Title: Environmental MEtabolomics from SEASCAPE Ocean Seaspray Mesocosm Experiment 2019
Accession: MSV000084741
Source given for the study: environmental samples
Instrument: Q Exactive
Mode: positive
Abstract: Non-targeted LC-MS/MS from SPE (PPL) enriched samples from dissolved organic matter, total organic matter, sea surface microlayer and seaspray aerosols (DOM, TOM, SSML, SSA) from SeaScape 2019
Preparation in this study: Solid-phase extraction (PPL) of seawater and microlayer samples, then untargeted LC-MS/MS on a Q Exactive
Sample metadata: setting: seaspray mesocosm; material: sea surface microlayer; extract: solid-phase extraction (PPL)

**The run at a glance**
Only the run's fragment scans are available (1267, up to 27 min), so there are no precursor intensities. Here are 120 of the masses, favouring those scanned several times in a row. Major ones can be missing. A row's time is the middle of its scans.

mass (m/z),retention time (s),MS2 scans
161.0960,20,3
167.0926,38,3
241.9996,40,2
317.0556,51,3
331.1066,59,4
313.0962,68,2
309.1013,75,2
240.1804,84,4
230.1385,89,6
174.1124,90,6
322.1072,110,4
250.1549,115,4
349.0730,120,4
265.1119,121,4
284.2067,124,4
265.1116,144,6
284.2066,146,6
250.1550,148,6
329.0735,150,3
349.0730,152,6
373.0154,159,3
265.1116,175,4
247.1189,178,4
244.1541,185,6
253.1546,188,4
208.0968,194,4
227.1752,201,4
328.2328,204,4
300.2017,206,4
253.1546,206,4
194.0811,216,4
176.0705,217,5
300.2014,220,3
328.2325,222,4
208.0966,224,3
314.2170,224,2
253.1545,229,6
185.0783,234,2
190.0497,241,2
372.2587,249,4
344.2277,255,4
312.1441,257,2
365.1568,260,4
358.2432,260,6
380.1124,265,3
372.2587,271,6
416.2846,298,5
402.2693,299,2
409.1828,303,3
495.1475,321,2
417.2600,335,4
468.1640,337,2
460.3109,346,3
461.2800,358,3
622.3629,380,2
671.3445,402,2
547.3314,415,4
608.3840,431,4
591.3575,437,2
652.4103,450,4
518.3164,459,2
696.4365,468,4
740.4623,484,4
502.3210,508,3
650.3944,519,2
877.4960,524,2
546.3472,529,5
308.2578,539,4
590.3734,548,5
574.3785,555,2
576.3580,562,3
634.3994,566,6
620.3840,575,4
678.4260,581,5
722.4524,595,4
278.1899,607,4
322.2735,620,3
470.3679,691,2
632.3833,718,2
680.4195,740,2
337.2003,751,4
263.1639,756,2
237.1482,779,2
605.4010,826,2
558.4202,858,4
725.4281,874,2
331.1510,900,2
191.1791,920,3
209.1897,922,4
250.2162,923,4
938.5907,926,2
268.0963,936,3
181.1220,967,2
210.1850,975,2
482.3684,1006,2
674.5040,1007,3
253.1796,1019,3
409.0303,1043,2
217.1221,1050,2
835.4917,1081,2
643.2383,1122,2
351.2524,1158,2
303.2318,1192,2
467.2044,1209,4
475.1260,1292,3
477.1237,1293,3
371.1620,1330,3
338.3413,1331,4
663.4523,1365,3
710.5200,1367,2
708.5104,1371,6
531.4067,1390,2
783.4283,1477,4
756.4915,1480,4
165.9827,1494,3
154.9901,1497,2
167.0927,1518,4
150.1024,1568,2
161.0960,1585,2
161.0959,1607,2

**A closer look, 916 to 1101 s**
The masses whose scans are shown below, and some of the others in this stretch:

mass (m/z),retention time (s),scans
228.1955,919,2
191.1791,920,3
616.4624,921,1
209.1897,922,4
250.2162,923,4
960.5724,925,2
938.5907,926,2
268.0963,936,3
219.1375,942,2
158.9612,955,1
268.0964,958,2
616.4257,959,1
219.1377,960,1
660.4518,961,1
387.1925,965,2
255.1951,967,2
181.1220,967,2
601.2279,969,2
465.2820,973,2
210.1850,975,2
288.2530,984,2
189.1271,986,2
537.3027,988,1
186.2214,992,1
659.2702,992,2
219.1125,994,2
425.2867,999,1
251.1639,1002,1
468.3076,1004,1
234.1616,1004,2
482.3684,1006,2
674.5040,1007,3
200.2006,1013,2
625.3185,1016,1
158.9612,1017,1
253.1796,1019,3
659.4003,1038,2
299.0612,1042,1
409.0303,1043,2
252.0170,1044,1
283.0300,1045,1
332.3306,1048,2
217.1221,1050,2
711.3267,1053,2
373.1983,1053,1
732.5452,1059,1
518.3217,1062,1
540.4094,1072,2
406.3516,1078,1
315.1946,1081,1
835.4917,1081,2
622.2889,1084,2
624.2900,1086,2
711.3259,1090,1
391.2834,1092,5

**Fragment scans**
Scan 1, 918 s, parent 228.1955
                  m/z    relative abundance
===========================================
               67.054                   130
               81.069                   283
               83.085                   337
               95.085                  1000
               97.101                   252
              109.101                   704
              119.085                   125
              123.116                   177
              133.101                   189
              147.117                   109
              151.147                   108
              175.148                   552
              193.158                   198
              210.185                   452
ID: Composition C13H26NO2+; not identified further. Class: Fatty Acyls.
Peak formulas, by exact mass:
- 67.054 C5H7+ (loss of C8H19NO2)
- 81.069 C6H9+ (loss of C7H17NO2)
- 83.085 C6H11+ (loss of C7H15NO2)
- 95.085 C7H11+ (loss of C6H15NO2)
- 97.101 C7H13+ (loss of C6H13NO2)
- 109.101 C8H13+ (loss of C5H13NO2)
- 119.085 C9H11+
- 123.116 C9H15+ (loss of C4H11NO2)
- 133.101 C10H13+
- 147.117 C11H15+
- 151.147 C11H19+ (loss of C2H7NO2)
- 175.148 C13H19+ (loss of 2 H2O + NH3)
- 193.158 C13H21O+ (loss of H2O + NH3)
- 210.185 C13H24NO+ (loss of H2O)

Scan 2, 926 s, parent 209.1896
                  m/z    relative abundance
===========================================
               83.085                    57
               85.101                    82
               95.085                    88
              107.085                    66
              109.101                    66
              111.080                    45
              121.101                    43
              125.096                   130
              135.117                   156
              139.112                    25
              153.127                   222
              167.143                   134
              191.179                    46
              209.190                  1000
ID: Composition C14H25O+; not identified further.
Peak formulas, by exact mass:
- 83.085 C6H11+ (loss of C8H14O)
- 85.101 C6H13+ (loss of C8H12O)
- 95.085 C7H11+ (loss of C7H14O)
- 107.085 C8H11+ (loss of C6H14O)
- 109.101 C8H13+ (loss of C6H12O)
- 111.080 C7H11O+ (loss of C7H14)
- 121.101 C9H13+ (loss of C5H12O)
- 125.096 C8H13O+ (loss of C6H12)
- 135.117 C10H15+ (loss of C4H10O)
- 139.112 C9H15O+ (loss of C5H10)
- 153.127 C10H17O+ (loss of C4H8)
- 167.143 C11H19O+ (loss of C3H6)
- 191.179 C14H23+ (loss of H2O)
- 209.190 C14H25O+ precursor

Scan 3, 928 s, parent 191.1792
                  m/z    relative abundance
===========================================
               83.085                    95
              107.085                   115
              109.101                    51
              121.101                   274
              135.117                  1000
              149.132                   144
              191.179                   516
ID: Composition C14H23+; not identified further.
Peak formulas, by exact mass:
- 83.085 C6H11+ (loss of C8H12)
- 107.085 C8H11+ (loss of C6H12)
- 109.101 C8H13+ (loss of C6H10)
- 121.101 C9H13+ (loss of C5H10)
- 135.117 C10H15+ (loss of C4H8)
- 149.132 C11H17+ (loss of C3H6)
- 191.179 C14H23+ precursor

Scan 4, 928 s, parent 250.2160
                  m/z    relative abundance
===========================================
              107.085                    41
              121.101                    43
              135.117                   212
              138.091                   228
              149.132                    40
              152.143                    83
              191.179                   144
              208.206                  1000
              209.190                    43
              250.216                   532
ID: Composition C16H28NO+; not identified further.
Peak formulas, by exact mass:
- 107.085 C8H11+ (loss of C8H17NO)
- 121.101 C9H13+ (loss of C7H15NO)
- 135.117 C10H15+ (loss of C6H13NO)
- 138.091 C8H12NO+ (loss of C8H16)
- 149.132 C11H17+ (loss of C5H11NO)
- 152.143 C10H18N+ (loss of C6H10O)
- 191.179 C14H23+ (loss of C2H5NO)
- 208.206 C14H26N+ (loss of C2H2O)
- 209.190 C14H25O+ (loss of C2H3N)
- 250.216 C16H28NO+ precursor

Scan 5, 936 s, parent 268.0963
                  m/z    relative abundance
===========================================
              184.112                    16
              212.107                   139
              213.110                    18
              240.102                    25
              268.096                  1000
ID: Composition C16H14NO3+; not identified further. Class: Coumarins and derivatives.
Peak formulas, by exact mass:
- 184.112 C13H14N+ (loss of C3O3)
- 212.107 C14H14NO+ (loss of C2O2)
- 240.102 C15H14NO2+ (loss of CO)
- 268.096 C16H14NO3+ precursor

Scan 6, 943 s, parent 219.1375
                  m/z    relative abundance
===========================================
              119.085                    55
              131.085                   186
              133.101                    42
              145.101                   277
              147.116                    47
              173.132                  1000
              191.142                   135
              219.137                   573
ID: Composition C14H19O2+; not identified further.
Peak formulas, by exact mass:
- 119.085 C9H11+ (loss of C5H8O2)
- 131.085 C10H11+ (loss of C4H8O2)
- 133.101 C10H13+ (loss of C4H6O2)
- 145.101 C11H13+ (loss of C3H6O2)
- 147.116 C11H15+ (loss of C3H4O2)
- 173.132 C13H17+ (loss of CH2O2)
- 191.142 C13H19O+ (loss of CO)
- 219.137 C14H19O2+ precursor

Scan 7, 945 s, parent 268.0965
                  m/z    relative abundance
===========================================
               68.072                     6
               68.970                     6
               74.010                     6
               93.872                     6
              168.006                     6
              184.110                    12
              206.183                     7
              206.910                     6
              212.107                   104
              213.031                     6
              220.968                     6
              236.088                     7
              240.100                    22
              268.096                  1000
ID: Composition C16H14NO3+; not identified further. Class: Coumarins and derivatives. A better scan would help confirm this.
Peak formulas, by exact mass:
- 212.107 C14H14NO+ (loss of C2O2)
- 268.096 C16H14NO3+ precursor

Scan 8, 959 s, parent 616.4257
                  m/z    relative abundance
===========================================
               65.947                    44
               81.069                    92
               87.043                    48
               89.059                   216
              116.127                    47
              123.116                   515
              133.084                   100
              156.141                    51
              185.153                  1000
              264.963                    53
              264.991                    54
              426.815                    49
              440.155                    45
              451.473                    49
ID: Tentative composition C29H62NO12+.
Chance of each structure for C29H58O12 [M+NH4]+:
- CCCCCCCCC(=O)OCCOCCOCCOCCOCCOCCOCCOCCOCCOCCO 0.16
- something else 0.84
Peak formulas, by exact mass:
- 81.069 C6H9+
- 87.043 C4H7O2+
- 89.059 C4H9O2+
- 123.116 C9H15+
- 185.153 C11H21O2+

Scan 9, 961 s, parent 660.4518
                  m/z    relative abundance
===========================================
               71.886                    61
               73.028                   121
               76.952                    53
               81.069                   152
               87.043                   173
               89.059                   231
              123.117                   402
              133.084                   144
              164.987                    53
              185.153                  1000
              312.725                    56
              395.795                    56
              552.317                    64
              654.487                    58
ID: Tentative composition C31H66NO13+.
Chance of each structure for C31H62O13 [M+NH4]+:
- CCCCCCCCC(=O)OCCOCCOCCOCCOCCOCCOCCOCCOCCOCCOCCO 0.16
- CCCCCCCOCCOCCOCCOCCOCCOCCOCCOCCOCCOCCOCCOC(C)=O 0.05
- something else 0.79
Peak formulas, by exact mass:
- 73.028 C3H5O2+
- 81.069 C6H9+
- 87.043 C4H7O2+
- 89.059 C4H9O2+
- 123.117 C9H15+
- 185.153 C11H21O2+

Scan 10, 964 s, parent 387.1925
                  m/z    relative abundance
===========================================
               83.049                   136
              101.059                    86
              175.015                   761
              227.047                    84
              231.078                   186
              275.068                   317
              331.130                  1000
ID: Losses from the precursor: C4H8 to 331.130. Tentative formulas, best first: C19H32O6P+, score 0.58; C24H28NaO3+, score 0.11. Assuming C19H32O6P+: assigned product ions: 331.130 C15H24O6P+, 275.068 C11H16O6P+, 231.078 C10H16O4P+, 227.047 C10H12O4P+, 175.015 C6H8O4P+, 101.059 C5H9O2+, 83.049 C5H7O+.

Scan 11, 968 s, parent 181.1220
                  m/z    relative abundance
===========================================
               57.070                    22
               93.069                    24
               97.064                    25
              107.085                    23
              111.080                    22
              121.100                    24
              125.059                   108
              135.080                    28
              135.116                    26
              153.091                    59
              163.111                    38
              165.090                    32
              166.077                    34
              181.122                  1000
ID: Ion C11H17O2+, likely [M+H]+ of C11H16O2; structure open.
Peak formulas, by exact mass:
- 57.070 C4H9+ (loss of C7H8O2)
- 93.069 C7H9+ (loss of C4H8O2)
- 97.064 C6H9O+ (loss of C5H8O)
- 107.085 C8H11+ (loss of C3H6O2)
- 111.080 C7H11O+ (loss of C4H6O)
- 121.100 C9H13+ (loss of C2H4O2)
- 125.059 C7H9O2+ (loss of C4H8)
- 135.080 C9H11O+ (loss of C2H6O)
- 135.116 C10H15+ (loss of CH2O2)
- 153.091 C9H13O2+ (loss of C2H4)
- 163.111 C11H15O+ (loss of H2O)
- 165.090 C10H13O2+ (loss of CH4)
- 181.122 C11H17O2+ precursor

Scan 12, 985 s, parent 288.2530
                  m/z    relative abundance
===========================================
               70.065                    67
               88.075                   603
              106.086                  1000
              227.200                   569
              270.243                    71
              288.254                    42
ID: Neutral formula C16H33NO3 ([M+H]+); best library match Lauryl diethanolamide, SMILES CCCCCCCCCCCC(=O)N(CCO)CCO. Branching and double-bond position are not determined by this spectrum. Compound class: Fatty Acyls.
Peak formulas, by exact mass:
- 70.065 C4H8N+
- 88.075 C4H10NO+
- 106.086 C4H12NO2+ (loss of C12H22O)
- 227.200 C14H27O2+ (loss of C2H7NO)
- 270.243 C16H32NO2+ (loss of H2O)
- 288.254 C16H34NO3+ precursor

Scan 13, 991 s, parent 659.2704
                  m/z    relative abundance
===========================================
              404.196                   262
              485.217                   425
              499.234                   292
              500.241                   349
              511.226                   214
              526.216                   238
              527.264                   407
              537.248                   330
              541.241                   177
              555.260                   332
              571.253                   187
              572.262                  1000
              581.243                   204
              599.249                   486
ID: Ion C35H39N4O9+, likely [M+H]+ of C35H38N4O9; structure open.
Peak formulas, by exact mass:
- 404.196 C24H26N3O3+
- 511.226 C34H29N3O2+•
- 526.216 C27H32N3O8+ (loss of C8H7NO)
- 571.253 C32H35N4O6+ (loss of C3H4O3)
- 572.262 C34H38NO7+ (loss of CHN3O2)
- 599.249 C33H35N4O7+ (loss of C2H4O2)

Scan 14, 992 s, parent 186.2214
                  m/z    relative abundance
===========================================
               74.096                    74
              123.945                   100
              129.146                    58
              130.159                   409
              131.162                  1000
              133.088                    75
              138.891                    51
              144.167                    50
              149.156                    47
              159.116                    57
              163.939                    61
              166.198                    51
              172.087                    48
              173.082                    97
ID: Composition C12H28N+; not identified further. A better scan would help confirm this. Much of the strong signal is not assigned to this ion.

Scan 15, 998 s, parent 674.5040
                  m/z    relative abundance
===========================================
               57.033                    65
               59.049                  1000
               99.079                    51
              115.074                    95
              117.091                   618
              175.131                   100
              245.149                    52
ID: Likely PPG (11), CC(O)COC(C)COC(C)COC(C)COC(C)COC(C)COC(C)COC(C)COC(C)COC(C)COC(C)CO (C33H68O12, [M+NH4]+). A better scan would help confirm this.
Chance of each structure for C33H68O12 [M+NH4]+:
- PPG (11), CC(O)COC(C)COC(C)COC(C)COC(C)COC(C)COC(C)COC(C)COC(C)COC(C)COC(C)CO 0.77
- something else 0.23
Peak formulas, by exact mass:
- 57.033 C3H5O+
- 59.049 C3H7O+
- 99.079 C6H11O+
- 117.091 C6H13O2+

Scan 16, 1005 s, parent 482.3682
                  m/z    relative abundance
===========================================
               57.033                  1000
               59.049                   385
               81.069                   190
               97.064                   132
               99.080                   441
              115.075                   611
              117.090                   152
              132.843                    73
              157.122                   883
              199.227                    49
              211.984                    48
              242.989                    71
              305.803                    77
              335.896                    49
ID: Ion C24H52NO8+, likely [M+NH4]+ of C24H48O8; structure open. Class: Organooxygen compounds.
Chance of each structure for C24H48O8 [M+NH4]+:
- C=CCOCC(C)OCC(C)OCC(C)OCC(C)OCC(C)OCC(C)OCC(C)O (in silico) 0.22
- something else 0.78
Peak formulas, by exact mass:
- 57.033 C3H5O+
- 59.049 C3H7O+
- 81.069 C6H9+
- 97.064 C6H9O+
- 99.080 C6H11O+
- 115.075 C6H11O2+
- 117.090 C6H13O2+
- 157.122 C9H17O2+

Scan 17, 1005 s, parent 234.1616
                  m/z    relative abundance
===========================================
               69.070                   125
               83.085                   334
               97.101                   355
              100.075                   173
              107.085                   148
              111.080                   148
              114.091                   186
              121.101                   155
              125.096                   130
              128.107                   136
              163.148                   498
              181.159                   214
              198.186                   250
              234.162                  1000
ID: Tentative composition C12H25ClNO+.
Peak formulas, by exact mass:
- 69.070 C5H9+ (loss of C7H16ClNO)
- 83.085 C6H11+ (loss of C6H14ClNO)
- 97.101 C7H13+ (loss of C5H12ClNO)
- 100.075 C5H10NO+ (loss of C7H15Cl)
- 107.085 C8H11+
- 111.080 C7H11O+
- 114.091 C6H12NO+ (loss of C6H13Cl)
- 121.101 C9H13+
- 125.096 C8H13O+
- 128.107 C7H14NO+ (loss of C5H11Cl)
- 198.186 C12H24NO+ (loss of HCl)
- 234.162 C12H25ClNO+ precursor

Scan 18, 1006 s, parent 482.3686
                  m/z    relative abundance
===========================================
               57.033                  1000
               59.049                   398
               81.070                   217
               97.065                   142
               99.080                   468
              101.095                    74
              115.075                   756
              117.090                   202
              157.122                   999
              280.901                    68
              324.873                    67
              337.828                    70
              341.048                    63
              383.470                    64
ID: Ion C24H52NO8+, likely [M+NH4]+ of C24H48O8; structure open. Class: Organooxygen compounds.
Chance of each structure for C24H48O8 [M+NH4]+:
- C=CCOCC(C)OCC(C)OCC(C)OCC(C)OCC(C)OCC(C)OCC(C)O (in silico) 0.22
- something else 0.78
Peak formulas, by exact mass:
- 57.033 C3H5O+
- 59.049 C3H7O+
- 81.070 C6H9+
- 97.065 C6H9O+
- 99.080 C6H11O+
- 101.095 C6H13O+
- 115.075 C6H11O2+
- 117.090 C6H13O2+
- 157.122 C9H17O2+

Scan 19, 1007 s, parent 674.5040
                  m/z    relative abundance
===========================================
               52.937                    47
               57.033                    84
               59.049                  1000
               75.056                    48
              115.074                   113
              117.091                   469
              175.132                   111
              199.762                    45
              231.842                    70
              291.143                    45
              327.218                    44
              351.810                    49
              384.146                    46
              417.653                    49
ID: Likely PPG (11), CC(O)COC(C)COC(C)COC(C)COC(C)COC(C)COC(C)COC(C)COC(C)COC(C)COC(C)CO (C33H68O12, [M+NH4]+). A better scan would help confirm this.
Chance of each structure for C33H68O12 [M+NH4]+:
- PPG (11), CC(O)COC(C)COC(C)COC(C)COC(C)COC(C)COC(C)COC(C)COC(C)COC(C)COC(C)CO 0.77
- something else 0.23
Peak formulas, by exact mass:
- 57.033 C3H5O+
- 59.049 C3H7O+
- 117.091 C6H13O2+
- 175.132 C9H19O3+
- 291.143 C13H23O7+

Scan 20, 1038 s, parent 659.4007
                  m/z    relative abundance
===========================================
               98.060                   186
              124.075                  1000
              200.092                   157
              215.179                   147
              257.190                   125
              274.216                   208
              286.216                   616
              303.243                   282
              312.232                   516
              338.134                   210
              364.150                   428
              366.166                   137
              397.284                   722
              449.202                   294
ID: Small ions: 124.075 C7H10NO+, 98.060 C5H8NO+. Tentative formulas, best first: C35H55N4O8+, score 0.32.

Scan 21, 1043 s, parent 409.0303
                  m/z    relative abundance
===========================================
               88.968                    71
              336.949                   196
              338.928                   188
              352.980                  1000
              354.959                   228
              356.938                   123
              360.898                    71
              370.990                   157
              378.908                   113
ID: Likely inorganic or metal-containing ion.

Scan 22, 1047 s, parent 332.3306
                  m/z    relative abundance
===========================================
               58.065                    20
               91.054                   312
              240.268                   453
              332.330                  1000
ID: Composition C23H42N+; not identified further. Class: Benzene and substituted derivatives. A better scan would help confirm this.
Peak formulas, by exact mass:
- 58.065 C3H8N+
- 91.054 C7H7+
- 240.268 C16H34N+ (loss of C7H8)
- 332.330 C23H42N+ precursor

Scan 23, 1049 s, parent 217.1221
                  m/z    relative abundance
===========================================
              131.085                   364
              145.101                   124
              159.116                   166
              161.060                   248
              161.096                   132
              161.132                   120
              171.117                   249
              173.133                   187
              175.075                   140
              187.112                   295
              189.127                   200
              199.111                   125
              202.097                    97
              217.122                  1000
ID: Composition C14H17O2+; not identified further.
Peak formulas, by exact mass:
- 131.085 C10H11+ (loss of C4H6O2)
- 145.101 C11H13+ (loss of C3H4O2)
- 159.116 C12H15+ (loss of C2H2O2)
- 161.060 C10H9O2+ (loss of C4H8)
- 161.096 C11H13O+ (loss of C3H4O)
- 161.132 C12H17+ (loss of C2O2)
- 171.117 C13H15+ (loss of CH2O2)
- 173.133 C13H17+ (loss of CO2)
- 175.075 C11H11O2+ (loss of C3H6)
- 187.112 C13H15O+ (loss of CH2O)
- 189.127 C13H17O+ (loss of CO)
- 199.111 C14H15O+ (loss of H2O)
- 217.122 C14H17O2+ precursor

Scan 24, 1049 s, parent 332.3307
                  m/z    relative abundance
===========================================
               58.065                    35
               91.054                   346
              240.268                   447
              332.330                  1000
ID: Benzyl-dimethyl-tetradecylammonium, CCCCCCCCCCCCCC[N+](C)(C)Cc1ccccc1 or a close isomer (C23H42N, [M]+). Class: Benzene and substituted derivatives.
Peak formulas, by exact mass:
- 58.065 C3H8N+
- 91.054 C7H7+
- 240.268 C16H34N+ (loss of C7H8)
- 332.330 C23H42N+ precursor

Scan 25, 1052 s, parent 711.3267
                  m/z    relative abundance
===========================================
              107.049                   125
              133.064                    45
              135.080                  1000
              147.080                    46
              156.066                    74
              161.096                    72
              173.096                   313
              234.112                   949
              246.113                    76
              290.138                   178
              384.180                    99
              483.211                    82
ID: Tentative composition C41H47N2O9+.
Peak formulas, by exact mass:
- 107.049 C7H7O+
- 133.064 C9H9O+
- 135.080 C9H11O+
- 147.080 C10H11O+
- 156.066 C7H10NO3+
- 161.096 C11H13O+
- 173.096 C12H13O+
- 234.112 C13H16NO3+
- 246.113 C14H16NO3+
- 290.138 C16H20NO4+
- 384.180 C22H26NO5+
- 483.211 C26H31N2O7+

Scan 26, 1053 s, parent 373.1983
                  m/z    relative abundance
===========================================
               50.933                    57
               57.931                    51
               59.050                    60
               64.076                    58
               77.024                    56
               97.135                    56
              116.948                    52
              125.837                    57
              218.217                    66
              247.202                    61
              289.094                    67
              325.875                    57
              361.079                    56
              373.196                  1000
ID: Tentative composition C20H30NaO5+. A better scan would help confirm this.

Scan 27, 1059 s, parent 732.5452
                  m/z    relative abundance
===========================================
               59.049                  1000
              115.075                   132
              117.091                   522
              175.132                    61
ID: PPG (12), CC(O)COC(C)COC(C)COC(C)COC(C)COC(C)COC(C)COC(C)COC(C)COC(C)COC(C)COC(C)CO; C36H74O13, [M+NH4]+. No standard was run. Class: Organooxygen compounds.
Chance of each structure for C36H74O13 [M+NH4]+:
- PPG (12), CC(O)COC(C)COC(C)COC(C)COC(C)COC(C)COC(C)COC(C)COC(C)COC(C)COC(C)COC(C)CO 0.93
- something else 0.07
Peak formulas, by exact mass:
- 59.049 C3H7O+
- 115.075 C6H11O2+
- 117.091 C6H13O2+
- 175.132 C9H19O3+

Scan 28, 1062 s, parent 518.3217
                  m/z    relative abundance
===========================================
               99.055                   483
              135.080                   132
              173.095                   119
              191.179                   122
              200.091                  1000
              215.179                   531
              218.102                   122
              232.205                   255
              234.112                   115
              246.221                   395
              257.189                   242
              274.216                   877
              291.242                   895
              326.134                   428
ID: Small ions: 135.080 C9H11O+, 99.055 C4H7N2O+. Tentative formulas, best first: C28H44N3O6+, score 0.45.

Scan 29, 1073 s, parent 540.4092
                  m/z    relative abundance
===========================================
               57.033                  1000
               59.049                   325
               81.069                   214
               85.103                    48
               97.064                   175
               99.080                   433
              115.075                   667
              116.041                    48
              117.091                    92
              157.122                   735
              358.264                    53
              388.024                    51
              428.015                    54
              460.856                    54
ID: Ion C27H58NO9+, likely [M+NH4]+ of C27H54O9; structure open. Class: Organooxygen compounds.
Chance of each structure for C27H54O9 [M+NH4]+:
- C=CCOCC(C)OCC(C)OCC(C)OCC(C)OCC(C)OCC(C)OCC(C)OCC(C)O (in silico) 0.19
- C=CCOC(C)COC(C)COC(C)COC(C)COC(C)COC(C)COC(C)COC(C)CO (in silico) 0.03
- something else 0.78
Peak formulas, by exact mass:
- 57.033 C3H5O+
- 59.049 C3H7O+
- 81.069 C6H9+
- 97.064 C6H9O+
- 99.080 C6H11O+
- 115.075 C6H11O2+
- 117.091 C6H13O2+
- 157.122 C9H17O2+

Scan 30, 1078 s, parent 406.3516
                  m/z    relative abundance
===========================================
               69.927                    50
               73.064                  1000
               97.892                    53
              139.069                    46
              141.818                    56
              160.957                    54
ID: Small ions: 73.064 C4H9O+. Tentative formulas, best first: C22H48NO5+, score 0.42.

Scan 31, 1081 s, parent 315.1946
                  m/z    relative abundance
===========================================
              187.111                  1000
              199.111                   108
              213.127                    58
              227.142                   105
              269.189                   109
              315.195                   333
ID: [M+H]+, C20H26O3, CC(C)c1ccc2c(c1)C(=O)CC1C(C)(C(=O)O)CCCC21C, 1,4a-dimethyl-9-oxo-7-propan-2-yl-3,4,10,10a-tetrahydro-2H-phenanthrene-1-carboxylic acid [level 2]. (Prenol lipids).
Peak formulas, by exact mass:
- 187.111 C13H15O+ (loss of C7H12O2)
- 199.111 C14H15O+ (loss of C6H12O2)
- 213.127 C15H17O+ (loss of C5H10O2)
- 227.142 C16H19O+ (loss of C4H8O2)
- 269.189 C19H25O+ (loss of CH2O2)
- 315.195 C20H27O3+ precursor

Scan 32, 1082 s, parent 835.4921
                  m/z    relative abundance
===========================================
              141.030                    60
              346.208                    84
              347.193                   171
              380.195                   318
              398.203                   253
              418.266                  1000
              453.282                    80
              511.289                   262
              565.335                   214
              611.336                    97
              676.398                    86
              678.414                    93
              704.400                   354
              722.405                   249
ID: Ion C43H68N6NaO9+, likely [M+Na]+ of C43H68N6O9; structure open. Class: Peptidomimetics.
Peak formulas, by exact mass:
- 346.208 C14H28N5O5+

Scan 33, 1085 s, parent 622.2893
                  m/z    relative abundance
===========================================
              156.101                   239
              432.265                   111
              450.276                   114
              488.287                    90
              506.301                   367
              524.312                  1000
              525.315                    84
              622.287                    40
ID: Losses from the precursor: H3PO4 to 524.312. Small ions: 156.101 C8H14NO2+.

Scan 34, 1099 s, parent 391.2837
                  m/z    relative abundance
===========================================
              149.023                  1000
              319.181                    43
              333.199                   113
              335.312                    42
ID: Ion C24H39O4+, likely [M+H]+ of C24H38O4; structure open. Class: Benzene and substituted derivatives.
Chance of each structure for C24H38O4 [M+H]+:
- Dioctyl Phthalate, CCCCCCCCOC(=O)c1ccccc1C(=O)OCCCCCCCC 0.08
- Diisooctyl phthalate, CC(C)CCCCCOC(=O)c1ccccc1C(=O)OCCCCCC(C)C 0.07
- something else 0.85
Peak formulas, by exact mass:
- 149.023 C8H5O3+

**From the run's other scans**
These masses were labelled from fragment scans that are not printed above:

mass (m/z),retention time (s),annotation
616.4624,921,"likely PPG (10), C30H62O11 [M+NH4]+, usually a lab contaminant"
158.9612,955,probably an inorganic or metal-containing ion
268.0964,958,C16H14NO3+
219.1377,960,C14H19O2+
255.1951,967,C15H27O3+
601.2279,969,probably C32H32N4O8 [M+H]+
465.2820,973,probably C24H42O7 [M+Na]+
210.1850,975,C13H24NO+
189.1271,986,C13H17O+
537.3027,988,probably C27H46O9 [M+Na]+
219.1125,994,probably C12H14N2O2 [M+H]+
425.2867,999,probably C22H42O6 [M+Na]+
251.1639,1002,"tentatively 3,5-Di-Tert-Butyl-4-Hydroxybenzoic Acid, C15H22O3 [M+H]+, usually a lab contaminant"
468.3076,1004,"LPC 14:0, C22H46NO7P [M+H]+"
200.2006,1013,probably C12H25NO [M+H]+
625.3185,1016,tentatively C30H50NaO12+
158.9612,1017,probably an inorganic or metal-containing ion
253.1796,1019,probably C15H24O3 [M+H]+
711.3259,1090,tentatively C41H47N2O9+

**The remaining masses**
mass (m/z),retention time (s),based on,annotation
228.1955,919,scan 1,C13H26NO2+
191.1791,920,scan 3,C14H23+
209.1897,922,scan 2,C14H25O+
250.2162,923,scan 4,C16H28NO+
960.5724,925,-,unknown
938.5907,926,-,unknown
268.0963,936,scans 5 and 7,C16H14NO3+
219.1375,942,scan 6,C14H19O2+
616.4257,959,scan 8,tentatively C29H62NO12+
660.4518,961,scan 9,tentatively C31H66NO13+
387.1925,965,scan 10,unknown
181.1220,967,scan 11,probably C11H16O2 [M+H]+
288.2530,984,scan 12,"putatively Lauryl diethanolamide or an isomer, C16H33NO3 [M+H]+, usually a lab contaminant"
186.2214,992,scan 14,probably C12H28N+ (the spectrum may be mixed)
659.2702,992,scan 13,probably C35H38N4O9 [M+H]+
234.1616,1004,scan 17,tentatively C12H25ClNO+
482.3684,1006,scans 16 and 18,probably C24H48O8 [M+NH4]+
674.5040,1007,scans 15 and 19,"likely PPG (11), C33H68O12 [M+NH4]+, usually a lab contaminant"
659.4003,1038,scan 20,unknown
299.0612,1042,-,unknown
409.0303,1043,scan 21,probably an inorganic or metal-containing ion
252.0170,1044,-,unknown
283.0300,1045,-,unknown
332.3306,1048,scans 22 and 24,"Benzyl-dimethyl-tetradecylammonium or an isomer, C23H42N [M]+, usually a lab contaminant"
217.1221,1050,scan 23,C14H17O2+
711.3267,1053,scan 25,tentatively C41H47N2O9+
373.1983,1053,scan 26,tentatively C20H30NaO5+
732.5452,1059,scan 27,"PPG (12), C36H74O13 [M+NH4]+, usually a lab contaminant"
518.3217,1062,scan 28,unknown
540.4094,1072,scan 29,probably C27H54O9 [M+NH4]+
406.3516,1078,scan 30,unknown
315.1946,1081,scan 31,"putatively 1,4a-dimethyl-9-oxo-7-propan-2-yl-3,4,10,10a-tetrahydro-2H-phenanthrene-1-carboxylic acid, C20H26O3 [M+H]+"
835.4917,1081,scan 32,probably C43H68N6O9 [M+Na]+
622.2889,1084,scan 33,unknown
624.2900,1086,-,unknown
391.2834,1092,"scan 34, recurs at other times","probably C24H38O4 [M+H]+ (perhaps background, or a peak's tail)"